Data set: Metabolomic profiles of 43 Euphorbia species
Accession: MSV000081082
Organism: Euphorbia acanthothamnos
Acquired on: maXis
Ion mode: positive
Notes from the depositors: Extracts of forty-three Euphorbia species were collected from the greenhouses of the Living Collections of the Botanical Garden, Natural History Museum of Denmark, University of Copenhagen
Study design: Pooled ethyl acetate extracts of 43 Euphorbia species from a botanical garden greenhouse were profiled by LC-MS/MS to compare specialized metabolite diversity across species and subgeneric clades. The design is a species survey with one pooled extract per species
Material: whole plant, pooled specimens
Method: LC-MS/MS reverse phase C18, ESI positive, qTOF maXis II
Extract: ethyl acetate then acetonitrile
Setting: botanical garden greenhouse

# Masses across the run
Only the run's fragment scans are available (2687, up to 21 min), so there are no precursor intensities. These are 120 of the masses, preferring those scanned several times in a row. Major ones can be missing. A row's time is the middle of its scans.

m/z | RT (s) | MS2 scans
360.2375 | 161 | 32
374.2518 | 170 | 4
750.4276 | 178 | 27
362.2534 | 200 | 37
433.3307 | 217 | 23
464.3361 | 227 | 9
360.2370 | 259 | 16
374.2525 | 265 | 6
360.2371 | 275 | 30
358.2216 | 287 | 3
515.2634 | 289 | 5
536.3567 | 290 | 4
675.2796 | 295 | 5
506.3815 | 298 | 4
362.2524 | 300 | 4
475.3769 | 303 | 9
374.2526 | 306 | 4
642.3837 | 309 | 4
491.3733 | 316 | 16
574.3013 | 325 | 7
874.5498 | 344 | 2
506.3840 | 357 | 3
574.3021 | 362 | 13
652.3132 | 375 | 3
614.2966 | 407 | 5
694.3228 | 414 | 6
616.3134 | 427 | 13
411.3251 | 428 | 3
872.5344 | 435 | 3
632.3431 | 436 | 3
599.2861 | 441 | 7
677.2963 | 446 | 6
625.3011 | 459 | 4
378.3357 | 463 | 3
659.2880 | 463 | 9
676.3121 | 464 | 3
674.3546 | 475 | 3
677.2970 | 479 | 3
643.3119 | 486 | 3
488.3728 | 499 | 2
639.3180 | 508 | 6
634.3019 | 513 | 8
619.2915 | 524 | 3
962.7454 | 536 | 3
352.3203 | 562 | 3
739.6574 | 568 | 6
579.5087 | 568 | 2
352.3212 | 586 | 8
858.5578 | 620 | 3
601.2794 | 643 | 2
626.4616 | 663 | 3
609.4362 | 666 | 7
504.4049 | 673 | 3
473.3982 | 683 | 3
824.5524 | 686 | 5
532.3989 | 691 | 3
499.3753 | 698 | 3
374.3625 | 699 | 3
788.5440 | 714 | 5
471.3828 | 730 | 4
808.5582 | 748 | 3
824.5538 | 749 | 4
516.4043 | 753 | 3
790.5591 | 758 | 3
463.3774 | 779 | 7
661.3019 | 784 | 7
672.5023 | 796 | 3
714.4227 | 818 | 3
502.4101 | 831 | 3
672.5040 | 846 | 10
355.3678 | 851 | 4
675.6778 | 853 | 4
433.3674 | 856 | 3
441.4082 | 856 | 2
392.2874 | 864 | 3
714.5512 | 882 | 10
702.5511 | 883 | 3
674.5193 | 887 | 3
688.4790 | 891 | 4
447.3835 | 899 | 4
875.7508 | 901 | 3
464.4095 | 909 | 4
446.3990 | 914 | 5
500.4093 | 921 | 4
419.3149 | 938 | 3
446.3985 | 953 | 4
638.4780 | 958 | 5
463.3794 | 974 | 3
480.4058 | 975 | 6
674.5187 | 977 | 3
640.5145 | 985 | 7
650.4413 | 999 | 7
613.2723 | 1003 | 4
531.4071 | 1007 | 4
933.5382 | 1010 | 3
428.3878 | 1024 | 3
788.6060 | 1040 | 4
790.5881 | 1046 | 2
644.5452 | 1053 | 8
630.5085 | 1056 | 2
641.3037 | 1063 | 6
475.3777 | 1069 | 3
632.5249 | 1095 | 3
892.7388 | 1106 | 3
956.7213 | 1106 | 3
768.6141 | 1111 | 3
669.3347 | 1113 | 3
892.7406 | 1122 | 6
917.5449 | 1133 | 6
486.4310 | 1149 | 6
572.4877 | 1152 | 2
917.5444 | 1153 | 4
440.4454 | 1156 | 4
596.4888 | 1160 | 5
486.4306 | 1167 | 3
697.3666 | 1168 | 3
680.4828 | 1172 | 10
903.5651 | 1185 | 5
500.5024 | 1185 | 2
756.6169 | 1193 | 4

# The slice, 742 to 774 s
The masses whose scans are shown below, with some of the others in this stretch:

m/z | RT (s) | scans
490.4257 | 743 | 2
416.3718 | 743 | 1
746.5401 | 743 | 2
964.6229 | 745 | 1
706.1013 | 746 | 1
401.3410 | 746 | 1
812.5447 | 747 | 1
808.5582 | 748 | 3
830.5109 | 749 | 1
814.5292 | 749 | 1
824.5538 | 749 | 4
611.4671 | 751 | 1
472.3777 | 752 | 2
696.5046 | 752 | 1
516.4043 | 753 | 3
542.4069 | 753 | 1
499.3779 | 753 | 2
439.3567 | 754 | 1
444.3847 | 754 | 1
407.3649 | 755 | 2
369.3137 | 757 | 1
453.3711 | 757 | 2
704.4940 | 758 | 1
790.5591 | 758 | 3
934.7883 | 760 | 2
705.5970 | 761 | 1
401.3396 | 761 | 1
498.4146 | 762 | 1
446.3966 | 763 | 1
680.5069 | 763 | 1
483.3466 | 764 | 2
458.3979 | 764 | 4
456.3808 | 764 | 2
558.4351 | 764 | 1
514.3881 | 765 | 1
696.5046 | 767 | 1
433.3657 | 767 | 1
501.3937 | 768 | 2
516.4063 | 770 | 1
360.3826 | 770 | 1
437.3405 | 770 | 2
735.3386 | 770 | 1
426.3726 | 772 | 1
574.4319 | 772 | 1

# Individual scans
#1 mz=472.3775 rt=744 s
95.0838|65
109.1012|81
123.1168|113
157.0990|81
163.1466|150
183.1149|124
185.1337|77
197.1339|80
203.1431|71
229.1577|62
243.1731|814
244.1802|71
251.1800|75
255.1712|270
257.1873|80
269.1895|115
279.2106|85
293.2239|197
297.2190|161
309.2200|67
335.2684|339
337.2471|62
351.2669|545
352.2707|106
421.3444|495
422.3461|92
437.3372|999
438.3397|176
C30H50NO3+; most likely C30H46O3 as [M+NH4]+. No structure assigned. (p = 0.93).
Fragment ions:
  437.3372 C30H45O2+ (loss of H2O + NH3)
  297.2190 C21H29O+ (loss of C9H21NO2)
  257.1873 C18H25O+
  243.1731 C17H23O+
  229.1577 C16H21O+
  183.1149 C14H15+
  163.1466 C12H19+
  123.1168 C9H15+
  109.1012 C8H13+

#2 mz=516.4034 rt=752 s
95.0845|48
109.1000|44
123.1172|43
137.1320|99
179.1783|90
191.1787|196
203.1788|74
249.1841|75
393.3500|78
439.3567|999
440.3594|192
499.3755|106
C32H54NO4+; most likely C32H50O4 as [M+NH4]+. No structure assigned.

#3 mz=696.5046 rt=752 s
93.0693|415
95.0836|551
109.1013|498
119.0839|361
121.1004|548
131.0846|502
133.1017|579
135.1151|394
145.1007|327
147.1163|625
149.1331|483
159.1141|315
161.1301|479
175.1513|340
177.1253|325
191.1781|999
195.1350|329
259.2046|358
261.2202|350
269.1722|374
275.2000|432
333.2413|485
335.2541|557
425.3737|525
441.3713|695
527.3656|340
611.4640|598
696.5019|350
Fragments with one fitting formula: 147.1163 C11H15+, 145.1007 C11H13+, 131.0846 C10H11+, 93.0693 C7H9+.

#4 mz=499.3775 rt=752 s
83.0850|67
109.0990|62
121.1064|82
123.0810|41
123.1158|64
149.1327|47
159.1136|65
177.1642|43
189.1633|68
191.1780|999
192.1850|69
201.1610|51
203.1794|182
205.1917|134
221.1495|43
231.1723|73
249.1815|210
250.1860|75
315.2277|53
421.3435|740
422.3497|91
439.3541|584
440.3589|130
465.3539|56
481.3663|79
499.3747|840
Appears at about the same time as scan 2, and the two masses fit one molecule, C32H50O4, as [M+NH4]+ there and [M+H]+ here. The ion is then C32H51O4+.
Fragment ions:
  499.3747 C32H51O4+ precursor
  481.3663 C32H49O3+ (loss of H2O)
  439.3541 C30H47O2+ (loss of C2H4O2)
  421.3435 C30H45O+ (loss of C2H6O3)
  231.1723 C16H23O+
  191.1780 C14H23+
  189.1633 C14H21+
  123.1158 C9H15+
  83.0850 C6H11+

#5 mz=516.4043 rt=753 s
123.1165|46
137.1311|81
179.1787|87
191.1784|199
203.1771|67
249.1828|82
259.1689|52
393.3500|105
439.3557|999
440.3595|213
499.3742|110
C32H54NO4+; most likely C32H50O4 as [M+NH4]+. No structure assigned. (p = 1.00). Class: Prenol lipids.
Fragment ions:
  499.3742 C32H51O4+ (loss of NH3)
  439.3557 C30H47O2+ (loss of C2H7NO2)
  393.3500 C29H45+ (loss of C3H9NO4)
  249.1828 C16H25O2+
  203.1771 C15H23+
  191.1784 C14H23+
  179.1787 C13H23+
  137.1311 C10H17+
  123.1165 C9H15+

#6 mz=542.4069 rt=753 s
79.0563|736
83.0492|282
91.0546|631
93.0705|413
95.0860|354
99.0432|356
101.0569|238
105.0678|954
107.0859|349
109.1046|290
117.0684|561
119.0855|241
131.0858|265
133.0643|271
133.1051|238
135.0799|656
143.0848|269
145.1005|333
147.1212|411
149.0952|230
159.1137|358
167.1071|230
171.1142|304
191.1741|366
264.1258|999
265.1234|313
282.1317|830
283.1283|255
Fragments with one fitting formula: 149.0952 C10H13O+, 145.1005 C11H13+, 143.0848 C11H11+, 135.0799 C9H11O+, 99.0432 C5H7O2+, 83.0492 C5H7O+.

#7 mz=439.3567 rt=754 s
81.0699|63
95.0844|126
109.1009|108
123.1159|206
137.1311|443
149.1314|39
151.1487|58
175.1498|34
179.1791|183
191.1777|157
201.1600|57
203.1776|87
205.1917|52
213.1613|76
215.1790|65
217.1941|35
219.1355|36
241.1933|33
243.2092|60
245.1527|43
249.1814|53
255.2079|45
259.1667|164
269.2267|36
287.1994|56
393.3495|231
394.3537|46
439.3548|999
Composition C30H47O2+; not identified further. (p = 1.00).
Fragment ions:
  439.3548 C30H47O2+ precursor
  393.3495 C29H45+ (loss of CH2O2)
  287.1994 C19H27O2+ (loss of C11H20)
  259.1667 C17H23O2+ (loss of C13H24)
  245.1527 C16H21O2+ (loss of C14H26)
  243.2092 C18H27+ (loss of C12H20O2)
  241.1933 C18H25+ (loss of C12H22O2)
  217.1941 C16H25+
  215.1790 C16H23+
  203.1776 C15H23+
  191.1777 C14H23+
  179.1791 C13H23+
  149.1314 C11H17+
  137.1311 C10H17+
  123.1159 C9H15+
  109.1009 C8H13+
  95.0844 C7H11+
  81.0699 C6H9+

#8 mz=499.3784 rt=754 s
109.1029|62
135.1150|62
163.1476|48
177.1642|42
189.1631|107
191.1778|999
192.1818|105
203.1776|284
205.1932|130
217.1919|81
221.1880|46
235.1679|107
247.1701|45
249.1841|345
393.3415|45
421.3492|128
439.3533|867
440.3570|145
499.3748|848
Comes out with scan 2, and together they fit one molecule, C32H50O4, as [M+NH4]+ there and [M+H]+ here. So this ion is probably C32H51O4+.
Fragment ions:
  499.3748 C32H51O4+ precursor
  439.3533 C30H47O2+ (loss of C2H4O2)
  249.1841 C16H25O2+
  235.1679 C15H23O2+
  221.1880 C15H25O+
  205.1932 C15H25+
  203.1776 C15H23+
  191.1778 C14H23+
  189.1631 C14H21+
  163.1476 C12H19+
  135.1150 C10H15+

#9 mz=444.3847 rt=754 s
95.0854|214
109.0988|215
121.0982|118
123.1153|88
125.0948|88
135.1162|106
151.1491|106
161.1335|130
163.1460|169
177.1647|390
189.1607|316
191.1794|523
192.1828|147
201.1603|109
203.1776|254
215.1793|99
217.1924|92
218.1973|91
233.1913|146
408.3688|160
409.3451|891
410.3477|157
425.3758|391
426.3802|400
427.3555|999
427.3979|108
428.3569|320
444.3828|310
Tentative composition C29H50NO2+. The call may need more than this one scan.

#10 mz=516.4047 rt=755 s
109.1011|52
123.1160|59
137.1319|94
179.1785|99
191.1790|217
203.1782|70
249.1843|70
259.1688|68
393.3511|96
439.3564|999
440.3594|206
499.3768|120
C32H54NO4+; most likely C32H50O4 as [M+NH4]+. No structure assigned.

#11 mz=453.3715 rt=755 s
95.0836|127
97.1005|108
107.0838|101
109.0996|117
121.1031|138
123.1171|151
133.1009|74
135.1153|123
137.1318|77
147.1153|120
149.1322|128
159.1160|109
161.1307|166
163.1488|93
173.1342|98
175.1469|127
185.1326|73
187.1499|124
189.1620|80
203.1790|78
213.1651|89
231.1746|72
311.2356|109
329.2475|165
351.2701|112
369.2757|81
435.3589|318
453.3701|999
Composition C31H49O2+; not identified further. (p = 0.99).
Fragment ions:
  453.3701 C31H49O2+ precursor
  435.3589 C31H47O+ (loss of H2O)
  369.2757 C25H37O2+ (loss of C6H12)
  311.2356 C22H31O+ (loss of C9H18O)
  203.1790 C15H23+
  189.1620 C14H21+
  175.1469 C13H19+
  159.1160 C12H15+
  149.1322 C11H17+
  147.1153 C11H15+
  137.1318 C10H17+
  135.1153 C10H15+
  133.1009 C10H13+
  109.0996 C8H13+
  97.1005 C7H13+

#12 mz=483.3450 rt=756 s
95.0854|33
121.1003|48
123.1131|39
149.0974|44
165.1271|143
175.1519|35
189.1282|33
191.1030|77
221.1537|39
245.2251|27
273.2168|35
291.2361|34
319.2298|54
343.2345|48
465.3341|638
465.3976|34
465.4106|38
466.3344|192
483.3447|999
Tentative composition C31H47O4+. (p = 0.57).
Fragment ions:
  483.3447 C31H47O4+ precursor
  465.3341 C31H45O3+ (loss of H2O)
  245.2251 C18H29+
  165.1271 C11H17O+
  95.0854 C7H11+

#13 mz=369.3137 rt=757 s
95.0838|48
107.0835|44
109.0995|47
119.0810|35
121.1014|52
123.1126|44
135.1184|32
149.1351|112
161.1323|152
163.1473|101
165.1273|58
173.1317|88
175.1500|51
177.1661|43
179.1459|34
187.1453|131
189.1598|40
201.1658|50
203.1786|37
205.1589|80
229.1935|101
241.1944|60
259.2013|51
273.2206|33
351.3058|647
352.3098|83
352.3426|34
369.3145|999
Fragments with one fitting formula: 173.1317 C13H17+, 163.1473 C12H19+, 119.0810 C4H11N2O2+.

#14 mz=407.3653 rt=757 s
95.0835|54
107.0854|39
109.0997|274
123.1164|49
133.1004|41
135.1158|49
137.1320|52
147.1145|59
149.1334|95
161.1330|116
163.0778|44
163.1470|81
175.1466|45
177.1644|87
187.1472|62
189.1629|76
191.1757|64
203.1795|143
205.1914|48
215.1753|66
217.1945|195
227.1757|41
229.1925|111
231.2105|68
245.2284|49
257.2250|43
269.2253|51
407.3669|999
Composition C30H47+; not identified further.

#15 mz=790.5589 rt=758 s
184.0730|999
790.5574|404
C42H81NO10P+; most likely C42H80NO10P as [M+H]+. No structure assigned. (p = 0.94). Class: Glycerophospholipids.
Fragment ions:
  790.5574 C42H81NO10P+ precursor
  184.0730 C5H15NO4P+

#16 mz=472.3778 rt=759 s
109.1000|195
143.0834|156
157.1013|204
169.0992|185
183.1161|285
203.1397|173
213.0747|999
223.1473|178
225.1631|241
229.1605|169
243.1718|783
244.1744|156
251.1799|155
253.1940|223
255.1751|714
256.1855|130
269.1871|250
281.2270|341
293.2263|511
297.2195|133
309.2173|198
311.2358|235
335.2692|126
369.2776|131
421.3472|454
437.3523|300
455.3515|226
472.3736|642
Composition C30H50NO3+; not identified further. A better scan would help confirm this.

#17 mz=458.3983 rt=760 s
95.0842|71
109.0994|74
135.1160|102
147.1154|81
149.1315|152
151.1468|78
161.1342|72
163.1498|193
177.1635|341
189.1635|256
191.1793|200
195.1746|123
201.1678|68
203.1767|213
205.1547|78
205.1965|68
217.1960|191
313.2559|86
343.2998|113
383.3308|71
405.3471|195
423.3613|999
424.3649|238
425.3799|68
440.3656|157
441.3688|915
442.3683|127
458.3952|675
C30H52NO2+; most likely C30H48O2 as [M+NH4]+. No structure assigned. (p = 0.97).
Fragment ions:
  458.3952 C30H52NO2+ precursor
  441.3688 C30H49O2+ (loss of NH3)
  423.3613 C30H47O+ (loss of H2O + NH3)
  189.1635 C14H21+
  177.1635 C13H21+
  151.1468 C11H19+
  149.1315 C11H17+
  147.1154 C11H15+
  135.1160 C10H15+
  95.0842 C7H11+

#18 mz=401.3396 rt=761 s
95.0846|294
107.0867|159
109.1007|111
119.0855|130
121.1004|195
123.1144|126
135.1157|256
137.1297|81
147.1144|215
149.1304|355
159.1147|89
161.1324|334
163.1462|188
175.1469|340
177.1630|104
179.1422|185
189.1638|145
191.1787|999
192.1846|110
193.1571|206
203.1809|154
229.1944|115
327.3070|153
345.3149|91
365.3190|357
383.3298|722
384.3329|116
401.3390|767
C27H45O2+; most likely C27H44O2 as [M+H]+. No structure assigned. (p = 0.79).
Structure candidates for C27H44O2 [M+H]+, most likely first:
  CC1(C)C(O)CCC2(C)C1CCC1(C)C2CCC2C1(C)CCC1(C)CCC3OC321 0.10
  CC12CCC(=O)C1C1CCC3C4(C)CCC(O)C(C)(C)C4CCC3(C)C1(C)CC2 0.09
  other 0.81
Fragment ions:
  401.3390 C27H45O2+ precursor
  383.3298 C27H43O+ (loss of H2O)
  365.3190 C27H41+ (loss of 2 H2O)
  229.1944 C17H25+ (loss of C10H20O2)
  193.1571 C13H21O+
  191.1787 C14H23+
  179.1422 C12H19O+
  177.1630 C13H21+
  175.1469 C13H19+
  163.1462 C12H19+
  135.1157 C10H15+
  119.0855 C9H11+
  109.1007 C8H13+
  95.0846 C7H11+

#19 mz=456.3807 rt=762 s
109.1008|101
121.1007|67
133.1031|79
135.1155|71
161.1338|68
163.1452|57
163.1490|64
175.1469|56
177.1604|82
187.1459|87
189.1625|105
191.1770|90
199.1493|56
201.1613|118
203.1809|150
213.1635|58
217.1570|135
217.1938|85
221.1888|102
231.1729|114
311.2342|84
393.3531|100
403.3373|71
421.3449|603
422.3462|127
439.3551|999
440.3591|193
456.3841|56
C30H50NO2+; most likely C30H46O2 as [M+NH4]+. No structure assigned. (p = 0.92).
Fragment ions:
  456.3841 C30H50NO2+ precursor
  439.3551 C30H47O2+ (loss of NH3)
  421.3449 C30H45O+ (loss of H2O + NH3)
  311.2342 C22H31O+ (loss of C8H19NO)
  231.1729 C16H23O+
  221.1888 C15H25O+
  217.1938 C16H25+
  217.1570 C15H21O+
  189.1625 C14H21+
  175.1469 C13H19+
  135.1155 C10H15+
  109.1008 C8H13+

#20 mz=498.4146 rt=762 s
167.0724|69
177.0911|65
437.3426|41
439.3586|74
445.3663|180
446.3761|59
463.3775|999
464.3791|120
C29H56NO5+; most likely C29H52O5 as [M+NH4]+. No structure assigned.

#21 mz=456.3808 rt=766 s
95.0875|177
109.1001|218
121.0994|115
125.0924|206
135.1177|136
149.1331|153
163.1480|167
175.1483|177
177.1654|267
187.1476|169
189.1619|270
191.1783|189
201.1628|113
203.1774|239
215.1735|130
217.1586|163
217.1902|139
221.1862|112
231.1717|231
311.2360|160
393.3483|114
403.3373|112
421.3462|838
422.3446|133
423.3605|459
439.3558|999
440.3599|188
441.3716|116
C30H50NO2+; most likely C30H46O2 as [M+NH4]+. No structure assigned.

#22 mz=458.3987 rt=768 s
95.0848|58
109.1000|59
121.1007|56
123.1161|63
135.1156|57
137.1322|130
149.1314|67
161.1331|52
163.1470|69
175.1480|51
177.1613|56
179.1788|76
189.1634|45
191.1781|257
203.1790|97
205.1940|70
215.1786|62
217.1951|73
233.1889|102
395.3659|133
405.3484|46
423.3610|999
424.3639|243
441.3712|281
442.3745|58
C30H52NO2+; most likely C30H48O2 as [M+NH4]+. No structure assigned. (p = 0.97).
Fragment ions:
  441.3712 C30H49O2+ (loss of NH3)
  423.3610 C30H47O+ (loss of H2O + NH3)
  405.3484 C30H45+ (loss of 2 H2O + NH3)
  395.3659 C29H47+ (loss of CH5NO2)
  233.1889 C16H25O+
  215.1786 C16H23+
  205.1940 C15H25+
  203.1790 C15H23+
  191.1781 C14H23+
  189.1634 C14H21+
  179.1788 C13H23+
  163.1470 C12H19+
  149.1314 C11H17+
  137.1322 C10H17+
  135.1156 C10H15+
  123.1161 C9H15+
  109.1000 C8H13+
  95.0848 C7H11+

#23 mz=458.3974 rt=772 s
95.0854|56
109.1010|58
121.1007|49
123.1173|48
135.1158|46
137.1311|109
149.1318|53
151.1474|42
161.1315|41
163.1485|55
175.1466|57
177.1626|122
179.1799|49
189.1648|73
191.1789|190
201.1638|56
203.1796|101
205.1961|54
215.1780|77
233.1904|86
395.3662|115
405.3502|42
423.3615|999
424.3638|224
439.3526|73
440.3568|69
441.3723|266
C30H52NO2+; most likely C30H48O2 as [M+NH4]+. No structure assigned.

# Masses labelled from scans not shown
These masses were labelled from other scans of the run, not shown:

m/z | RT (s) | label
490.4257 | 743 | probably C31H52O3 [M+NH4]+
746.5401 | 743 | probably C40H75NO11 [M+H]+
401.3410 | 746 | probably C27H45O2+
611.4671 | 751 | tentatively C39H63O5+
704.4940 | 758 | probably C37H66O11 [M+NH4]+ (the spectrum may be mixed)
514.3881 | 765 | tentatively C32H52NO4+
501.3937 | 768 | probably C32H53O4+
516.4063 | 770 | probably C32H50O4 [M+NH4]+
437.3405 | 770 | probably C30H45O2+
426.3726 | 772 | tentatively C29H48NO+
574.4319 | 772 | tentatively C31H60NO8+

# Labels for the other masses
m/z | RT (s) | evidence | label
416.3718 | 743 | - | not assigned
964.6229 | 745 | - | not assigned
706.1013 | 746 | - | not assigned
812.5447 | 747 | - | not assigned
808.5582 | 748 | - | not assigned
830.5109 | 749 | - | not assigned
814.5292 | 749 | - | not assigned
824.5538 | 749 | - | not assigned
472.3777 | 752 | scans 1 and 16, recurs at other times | probably C30H46O3 [M+NH4]+ (perhaps background, or a peak's tail)
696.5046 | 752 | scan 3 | not assigned
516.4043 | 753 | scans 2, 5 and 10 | probably C32H50O4 [M+NH4]+
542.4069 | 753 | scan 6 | not assigned
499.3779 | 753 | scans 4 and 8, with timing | probably [M+H]+ of the molecule that gives 516.4043 (C32H50O4)
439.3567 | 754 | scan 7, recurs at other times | C30H47O2+ (perhaps background, or a peak's tail)
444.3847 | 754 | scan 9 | tentatively C29H50NO2+
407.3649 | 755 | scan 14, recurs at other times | probably C30H47+ (perhaps background, or a peak's tail)
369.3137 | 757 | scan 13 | not assigned
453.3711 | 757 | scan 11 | C31H49O2+
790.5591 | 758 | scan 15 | probably C42H80NO10P [M+H]+
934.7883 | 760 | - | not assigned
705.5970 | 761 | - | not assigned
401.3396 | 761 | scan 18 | probably C27H44O2 [M+H]+
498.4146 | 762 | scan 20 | probably C29H52O5 [M+NH4]+
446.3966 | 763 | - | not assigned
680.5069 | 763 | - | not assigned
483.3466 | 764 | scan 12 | tentatively C31H47O4+
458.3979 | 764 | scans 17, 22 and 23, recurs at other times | probably C30H48O2 [M+NH4]+ (perhaps background, or a peak's tail)
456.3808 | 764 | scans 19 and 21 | probably C30H46O2 [M+NH4]+
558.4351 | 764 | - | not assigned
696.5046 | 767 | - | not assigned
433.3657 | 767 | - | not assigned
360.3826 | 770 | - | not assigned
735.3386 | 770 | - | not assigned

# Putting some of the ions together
- At 753 s, 2 masses probably come from one molecule, C32H50O4: 516.4043 [M+NH4]+ and 499.3779 [M+H]+.